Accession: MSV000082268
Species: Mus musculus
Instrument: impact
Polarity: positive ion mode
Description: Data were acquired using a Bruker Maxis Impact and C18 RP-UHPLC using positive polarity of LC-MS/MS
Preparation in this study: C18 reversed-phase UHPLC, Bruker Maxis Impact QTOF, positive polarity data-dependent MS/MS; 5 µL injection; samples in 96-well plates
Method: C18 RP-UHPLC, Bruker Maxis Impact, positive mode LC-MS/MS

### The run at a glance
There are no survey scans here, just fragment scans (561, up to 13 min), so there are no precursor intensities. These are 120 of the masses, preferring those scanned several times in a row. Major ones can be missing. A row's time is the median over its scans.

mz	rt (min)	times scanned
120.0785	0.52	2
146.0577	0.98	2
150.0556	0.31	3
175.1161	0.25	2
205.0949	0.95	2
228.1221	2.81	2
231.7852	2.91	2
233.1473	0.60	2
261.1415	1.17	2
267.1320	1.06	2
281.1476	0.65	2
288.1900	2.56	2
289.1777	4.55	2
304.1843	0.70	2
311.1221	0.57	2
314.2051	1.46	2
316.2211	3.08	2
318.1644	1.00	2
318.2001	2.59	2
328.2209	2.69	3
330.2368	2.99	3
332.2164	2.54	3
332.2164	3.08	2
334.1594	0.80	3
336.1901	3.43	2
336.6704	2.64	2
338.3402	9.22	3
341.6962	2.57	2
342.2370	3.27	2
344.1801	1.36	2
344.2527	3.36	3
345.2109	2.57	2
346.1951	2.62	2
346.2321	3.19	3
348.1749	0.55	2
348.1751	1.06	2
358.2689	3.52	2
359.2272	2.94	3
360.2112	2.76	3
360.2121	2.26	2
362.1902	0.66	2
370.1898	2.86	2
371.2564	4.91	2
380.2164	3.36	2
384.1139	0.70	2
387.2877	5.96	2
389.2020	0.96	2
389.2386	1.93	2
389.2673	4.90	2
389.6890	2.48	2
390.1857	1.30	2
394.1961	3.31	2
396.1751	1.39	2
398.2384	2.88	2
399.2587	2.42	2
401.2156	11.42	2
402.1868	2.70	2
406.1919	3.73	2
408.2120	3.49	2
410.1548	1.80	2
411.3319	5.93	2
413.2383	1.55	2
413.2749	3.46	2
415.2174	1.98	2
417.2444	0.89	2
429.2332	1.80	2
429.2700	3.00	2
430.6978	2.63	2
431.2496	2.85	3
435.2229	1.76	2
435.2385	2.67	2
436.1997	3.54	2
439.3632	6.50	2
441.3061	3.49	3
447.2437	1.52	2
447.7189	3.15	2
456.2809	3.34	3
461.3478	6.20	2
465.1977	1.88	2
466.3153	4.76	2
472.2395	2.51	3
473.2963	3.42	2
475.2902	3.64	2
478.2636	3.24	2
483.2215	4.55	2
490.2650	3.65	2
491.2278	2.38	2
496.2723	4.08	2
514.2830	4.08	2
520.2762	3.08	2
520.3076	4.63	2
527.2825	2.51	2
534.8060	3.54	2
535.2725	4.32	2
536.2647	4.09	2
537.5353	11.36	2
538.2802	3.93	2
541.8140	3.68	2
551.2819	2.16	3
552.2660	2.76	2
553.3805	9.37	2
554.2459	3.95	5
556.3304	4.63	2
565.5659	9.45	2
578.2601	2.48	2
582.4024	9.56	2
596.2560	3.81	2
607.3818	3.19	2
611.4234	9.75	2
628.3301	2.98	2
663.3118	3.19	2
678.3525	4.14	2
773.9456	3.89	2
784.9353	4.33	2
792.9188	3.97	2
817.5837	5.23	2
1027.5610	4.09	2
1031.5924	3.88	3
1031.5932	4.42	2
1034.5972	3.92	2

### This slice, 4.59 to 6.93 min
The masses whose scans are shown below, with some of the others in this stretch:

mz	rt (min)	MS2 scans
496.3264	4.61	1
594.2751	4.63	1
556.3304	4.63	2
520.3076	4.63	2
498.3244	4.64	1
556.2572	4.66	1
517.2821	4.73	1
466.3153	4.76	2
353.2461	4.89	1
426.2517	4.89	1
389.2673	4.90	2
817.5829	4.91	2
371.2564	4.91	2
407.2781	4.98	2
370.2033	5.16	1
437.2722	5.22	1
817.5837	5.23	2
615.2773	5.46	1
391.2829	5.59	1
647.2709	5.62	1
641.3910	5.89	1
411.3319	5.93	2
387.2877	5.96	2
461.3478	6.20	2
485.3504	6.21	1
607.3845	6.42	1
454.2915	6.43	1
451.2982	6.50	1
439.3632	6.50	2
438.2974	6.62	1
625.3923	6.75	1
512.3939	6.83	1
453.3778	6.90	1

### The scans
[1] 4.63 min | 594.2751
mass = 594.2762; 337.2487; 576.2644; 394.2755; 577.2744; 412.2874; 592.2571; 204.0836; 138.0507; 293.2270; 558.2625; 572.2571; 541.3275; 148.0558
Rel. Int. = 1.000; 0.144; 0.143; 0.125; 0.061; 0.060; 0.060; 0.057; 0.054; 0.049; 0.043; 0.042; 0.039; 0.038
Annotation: Tentative formulas, best first: C28H46NNaO9P+ 0.09.

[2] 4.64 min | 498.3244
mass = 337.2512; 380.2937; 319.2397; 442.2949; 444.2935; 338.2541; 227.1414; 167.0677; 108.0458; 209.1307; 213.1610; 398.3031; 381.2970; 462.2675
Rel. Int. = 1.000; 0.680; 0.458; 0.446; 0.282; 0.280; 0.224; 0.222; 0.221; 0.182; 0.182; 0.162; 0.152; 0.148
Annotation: [M+H]+ of C27H47NO5S, probably CC(CCC(=O)NCCS(C)=O)C1CCC2C3C(O)CC4CC(O)CCC4(C)C3CC(O)C12C. Class: Steroids and steroid derivatives.
Candidates for C27H47NO5S [M+H]+, with the chance of each: CC(CCC(=O)NCCS(C)=O)C1CCC2C3C(O)CC4CC(O)CCC4(C)C3CC(O)C12C, p=74%; other, p=26%
Assigned peaks: 108.0458 C3H10NOS+; 167.0677 C9H11O3+; 209.1307 C16H17+; 213.1610 C16H21+; 227.1414 C16H19O+; 380.2937 C23H42NOS+; 442.2949 C24H44NO4S+ loss of C3H4O

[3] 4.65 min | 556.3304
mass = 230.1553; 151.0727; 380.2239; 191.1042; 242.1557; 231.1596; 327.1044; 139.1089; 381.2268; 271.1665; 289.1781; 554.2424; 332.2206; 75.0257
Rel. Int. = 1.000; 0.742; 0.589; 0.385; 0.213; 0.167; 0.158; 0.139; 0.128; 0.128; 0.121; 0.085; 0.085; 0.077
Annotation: Likely formula C29H49NO7S ([M+H]+, ion C29H50NO7S+). Class: Steroids and steroid derivatives. A better scan would help confirm this.
Assigned peaks: 75.0257 C3H7S+; 139.1089 C9H15O+; 151.0727 C9H11O2+; 191.1042 C12H15O2+; 230.1553 C12H24NOS+; 242.1557 C13H24NOS+; 271.1665 C18H23O2+; 380.2239 C21H34NO3S+

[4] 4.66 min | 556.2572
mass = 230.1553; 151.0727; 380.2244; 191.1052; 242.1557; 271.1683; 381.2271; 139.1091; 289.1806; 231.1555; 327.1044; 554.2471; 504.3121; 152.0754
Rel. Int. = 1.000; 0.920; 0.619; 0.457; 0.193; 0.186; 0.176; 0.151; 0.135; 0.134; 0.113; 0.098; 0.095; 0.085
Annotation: Likely formula C27H41NO9S ([M+H]+, ion C27H42NO9S+).
Candidates for C27H41NO9S [M+H]+, with the chance of each: CSCCNC(=O)C(C)CCCC1(C)CCc2cc(OC3OC(C(=O)O)C(O)C(O)C3O)c(C)c(C)c2O1 (in silico), p=17%; other, p=83%
Assigned peaks: 139.1091 C9H15O+; 151.0727 C9H11O2+; 191.1052 C12H15O2+; 230.1553 C12H24NOS+; 231.1555 C12H23O4+; 242.1557 C13H24NOS+; 289.1806 C15H29O3S+; 380.2244 C17H34NO8+

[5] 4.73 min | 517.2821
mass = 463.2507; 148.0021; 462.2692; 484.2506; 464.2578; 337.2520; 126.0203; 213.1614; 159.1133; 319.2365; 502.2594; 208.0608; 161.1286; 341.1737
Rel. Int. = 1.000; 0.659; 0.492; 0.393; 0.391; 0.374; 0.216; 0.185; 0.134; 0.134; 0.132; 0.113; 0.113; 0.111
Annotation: No annotation.

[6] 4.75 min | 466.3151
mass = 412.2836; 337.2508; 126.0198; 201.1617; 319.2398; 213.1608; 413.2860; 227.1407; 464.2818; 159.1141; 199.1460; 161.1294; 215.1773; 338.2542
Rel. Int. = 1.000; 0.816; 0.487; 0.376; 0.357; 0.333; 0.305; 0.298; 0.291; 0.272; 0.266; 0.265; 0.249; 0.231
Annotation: Ion formula C26H44NO6+; adduct and structure open. Class: Steroids and steroid derivatives.
Assigned peaks: 159.1141 C12H15+; 161.1294 C12H17+; 199.1460 C15H19+; 201.1617 C15H21+; 213.1608 C16H21+; 215.1773 C16H23+; 227.1407 C16H19O+; 319.2398 C24H31+; 337.2508 C24H33O+

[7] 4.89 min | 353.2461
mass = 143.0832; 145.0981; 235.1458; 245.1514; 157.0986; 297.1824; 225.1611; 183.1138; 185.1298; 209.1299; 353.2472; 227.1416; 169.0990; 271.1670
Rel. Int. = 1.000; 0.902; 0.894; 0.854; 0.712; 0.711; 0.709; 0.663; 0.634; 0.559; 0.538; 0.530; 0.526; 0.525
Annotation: Precursor loses C4H8 to 297.1824. Small ions: 169.0990 C13H13+.

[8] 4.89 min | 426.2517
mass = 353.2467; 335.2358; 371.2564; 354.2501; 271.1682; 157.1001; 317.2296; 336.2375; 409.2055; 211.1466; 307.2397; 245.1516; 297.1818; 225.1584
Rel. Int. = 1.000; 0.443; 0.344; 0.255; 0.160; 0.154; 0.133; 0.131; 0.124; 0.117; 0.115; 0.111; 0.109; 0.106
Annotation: Small ions: 157.1001 C12H13+.

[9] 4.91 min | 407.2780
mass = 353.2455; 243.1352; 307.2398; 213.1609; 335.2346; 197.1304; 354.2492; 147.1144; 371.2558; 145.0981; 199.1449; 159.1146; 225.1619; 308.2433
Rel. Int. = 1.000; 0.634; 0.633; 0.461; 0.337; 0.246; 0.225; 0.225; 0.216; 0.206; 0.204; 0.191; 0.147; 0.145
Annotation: Neutral formula C24H38O5 ([M+H]+); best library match 3-alpha-7-beta-12-keto, SMILES C1(O)CCC2(C)C(C1)CC(O)C1C2CC(=O)C2(C)C(C(C)CCC(=O)O)CCC12. (Steroids and steroid derivatives).
Assigned peaks: 147.1144 C11H15+; 159.1146 C12H15+; 197.1304 C15H17+; 199.1449 C15H19+; 213.1609 C16H21+; 307.2398 C23H31+; 335.2346 C24H31O+; 353.2455 C24H33O2+ loss of 3 H2O; 371.2558 C24H35O3+ loss of 2 H2O

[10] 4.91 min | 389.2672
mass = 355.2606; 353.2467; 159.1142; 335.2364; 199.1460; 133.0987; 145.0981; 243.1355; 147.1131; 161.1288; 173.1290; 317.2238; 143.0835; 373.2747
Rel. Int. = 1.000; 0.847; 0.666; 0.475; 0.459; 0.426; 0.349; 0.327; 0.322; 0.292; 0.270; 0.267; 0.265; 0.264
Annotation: Elutes with scan 9, and together they fit one molecule, C24H38O5, as [M+H]+ there and [M+H-H2O]+ here. So this ion is probably C24H37O4+.
Assigned peaks: 133.0987 C10H13+; 143.0835 C11H11+; 159.1142 C12H15+; 199.1460 C15H19+; 243.1355 C16H19O2+; 317.2238 C24H29+

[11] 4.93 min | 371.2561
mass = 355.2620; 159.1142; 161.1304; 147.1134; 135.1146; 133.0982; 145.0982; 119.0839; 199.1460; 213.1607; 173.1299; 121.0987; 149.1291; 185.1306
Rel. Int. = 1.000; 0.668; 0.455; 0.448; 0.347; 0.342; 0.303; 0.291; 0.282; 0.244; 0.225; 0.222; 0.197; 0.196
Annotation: Appears at about the same time as scan 9, and the two masses fit one molecule, C24H38O5, as [M+H]+ there and [M+H-2H2O]+ here. The ion is then C24H35O3+.
Assigned peaks: 119.0839 C9H11+; 121.0987 C9H13+; 135.1146 C10H15+; 145.0982 C11H13+; 159.1142 C12H15+; 161.1304 C12H17+; 173.1299 C13H17+; 185.1306 C14H17+; 199.1460 C15H19+; 213.1607 C16H21+

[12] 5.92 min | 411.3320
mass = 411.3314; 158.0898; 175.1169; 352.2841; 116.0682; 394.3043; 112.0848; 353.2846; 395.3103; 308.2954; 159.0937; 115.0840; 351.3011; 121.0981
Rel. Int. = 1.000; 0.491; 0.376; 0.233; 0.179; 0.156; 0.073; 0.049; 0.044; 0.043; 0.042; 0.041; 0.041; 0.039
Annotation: Tentatively the lipid FA 16:1 amide of arginine (C22H42N4O3, [M+H]+).
Assigned peaks: 112.0848 C5H10N3+; 115.0840 C5H11N2O+; 158.0898 C6H12N3O2+; 175.1169 C6H15N4O2+; 394.3043 C22H40N3O3+ loss of NH3; 411.3314 C22H43N4O3+ (precursor)

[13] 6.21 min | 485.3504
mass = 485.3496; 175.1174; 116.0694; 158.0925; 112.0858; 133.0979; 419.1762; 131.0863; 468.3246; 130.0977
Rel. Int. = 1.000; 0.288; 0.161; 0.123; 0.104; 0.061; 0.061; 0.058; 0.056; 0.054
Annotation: Small ions: 116.0694 C5H10NO2+. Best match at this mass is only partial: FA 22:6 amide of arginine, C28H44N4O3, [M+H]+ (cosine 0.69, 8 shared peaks).

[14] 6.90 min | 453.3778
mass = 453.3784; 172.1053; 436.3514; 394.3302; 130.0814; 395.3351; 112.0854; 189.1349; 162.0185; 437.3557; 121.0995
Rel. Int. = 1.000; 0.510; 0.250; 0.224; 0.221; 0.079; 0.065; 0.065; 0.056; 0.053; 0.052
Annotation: Likely formula C25H48N4O3 ([M+H]+, ion C25H49N4O3+). Class: Carboxylic acids and derivatives.
Assigned peaks: 112.0854 C5H10N3+; 121.0995 C9H13+; 172.1053 C7H14N3O2+; 436.3514 C25H46N3O3+ loss of NH3; 453.3784 C25H49N4O3+ (precursor)

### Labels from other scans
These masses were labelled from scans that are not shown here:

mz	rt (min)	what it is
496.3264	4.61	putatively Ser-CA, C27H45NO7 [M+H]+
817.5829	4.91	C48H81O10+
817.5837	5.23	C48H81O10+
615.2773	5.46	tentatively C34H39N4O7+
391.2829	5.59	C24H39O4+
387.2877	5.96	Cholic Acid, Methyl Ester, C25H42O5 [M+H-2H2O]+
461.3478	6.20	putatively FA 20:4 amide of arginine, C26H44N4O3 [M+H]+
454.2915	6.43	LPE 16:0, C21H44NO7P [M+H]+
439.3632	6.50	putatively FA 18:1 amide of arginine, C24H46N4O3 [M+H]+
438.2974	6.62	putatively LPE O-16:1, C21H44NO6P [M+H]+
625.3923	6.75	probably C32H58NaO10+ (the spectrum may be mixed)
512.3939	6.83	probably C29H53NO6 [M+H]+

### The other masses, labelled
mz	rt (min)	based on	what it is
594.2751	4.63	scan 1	unknown
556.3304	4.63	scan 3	probably C29H49NO7S [M+H]+
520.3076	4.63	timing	probably [M+Na]+ of the molecule that gives 498.3244 (C27H47NO5S)
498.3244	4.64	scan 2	likely CC(CCC(=O)NCCS(C)=O)C1CCC2C3C(O)CC4CC(O)CCC4(C)C3CC(O)C12C, C27H47NO5S [M+H]+
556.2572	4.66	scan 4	probably C27H41NO9S [M+H]+
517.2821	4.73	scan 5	unknown
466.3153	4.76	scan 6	C26H44NO6+
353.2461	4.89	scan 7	unknown
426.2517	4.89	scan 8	unknown
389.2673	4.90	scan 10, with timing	probably [M+H-H2O]+ of the molecule that gives 407.2781 (putatively 3-alpha-7-beta-12-keto)
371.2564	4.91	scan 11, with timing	probably [M+H-2H2O]+ of the molecule that gives 407.2781 (putatively 3-alpha-7-beta-12-keto)
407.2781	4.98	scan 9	putatively 3-alpha-7-beta-12-keto, C24H38O5 [M+H]+
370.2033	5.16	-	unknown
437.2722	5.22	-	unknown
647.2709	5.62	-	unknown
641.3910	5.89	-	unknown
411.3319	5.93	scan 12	tentatively FA 16:1 amide of arginine, C22H42N4O3 [M+H]+
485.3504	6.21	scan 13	unknown
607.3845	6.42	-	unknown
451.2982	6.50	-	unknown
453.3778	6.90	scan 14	probably C25H48N4O3 [M+H]+

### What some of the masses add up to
- At 4.64 min, 2 masses probably come from one molecule, likely CC(CCC(=O)NCCS(C)=O)C1CCC2C3C(O)CC4CC(O)CCC4(C)C3CC(O)C12C (C27H47NO5S): 498.3244 [M+H]+ and 520.3076 [M+Na]+.
- At 4.98 min, 3 masses probably come from one molecule, putatively 3-alpha-7-beta-12-keto (C24H38O5): 407.2781 [M+H]+, 389.2673 [M+H-H2O]+ and 371.2564 [M+H-2H2O]+.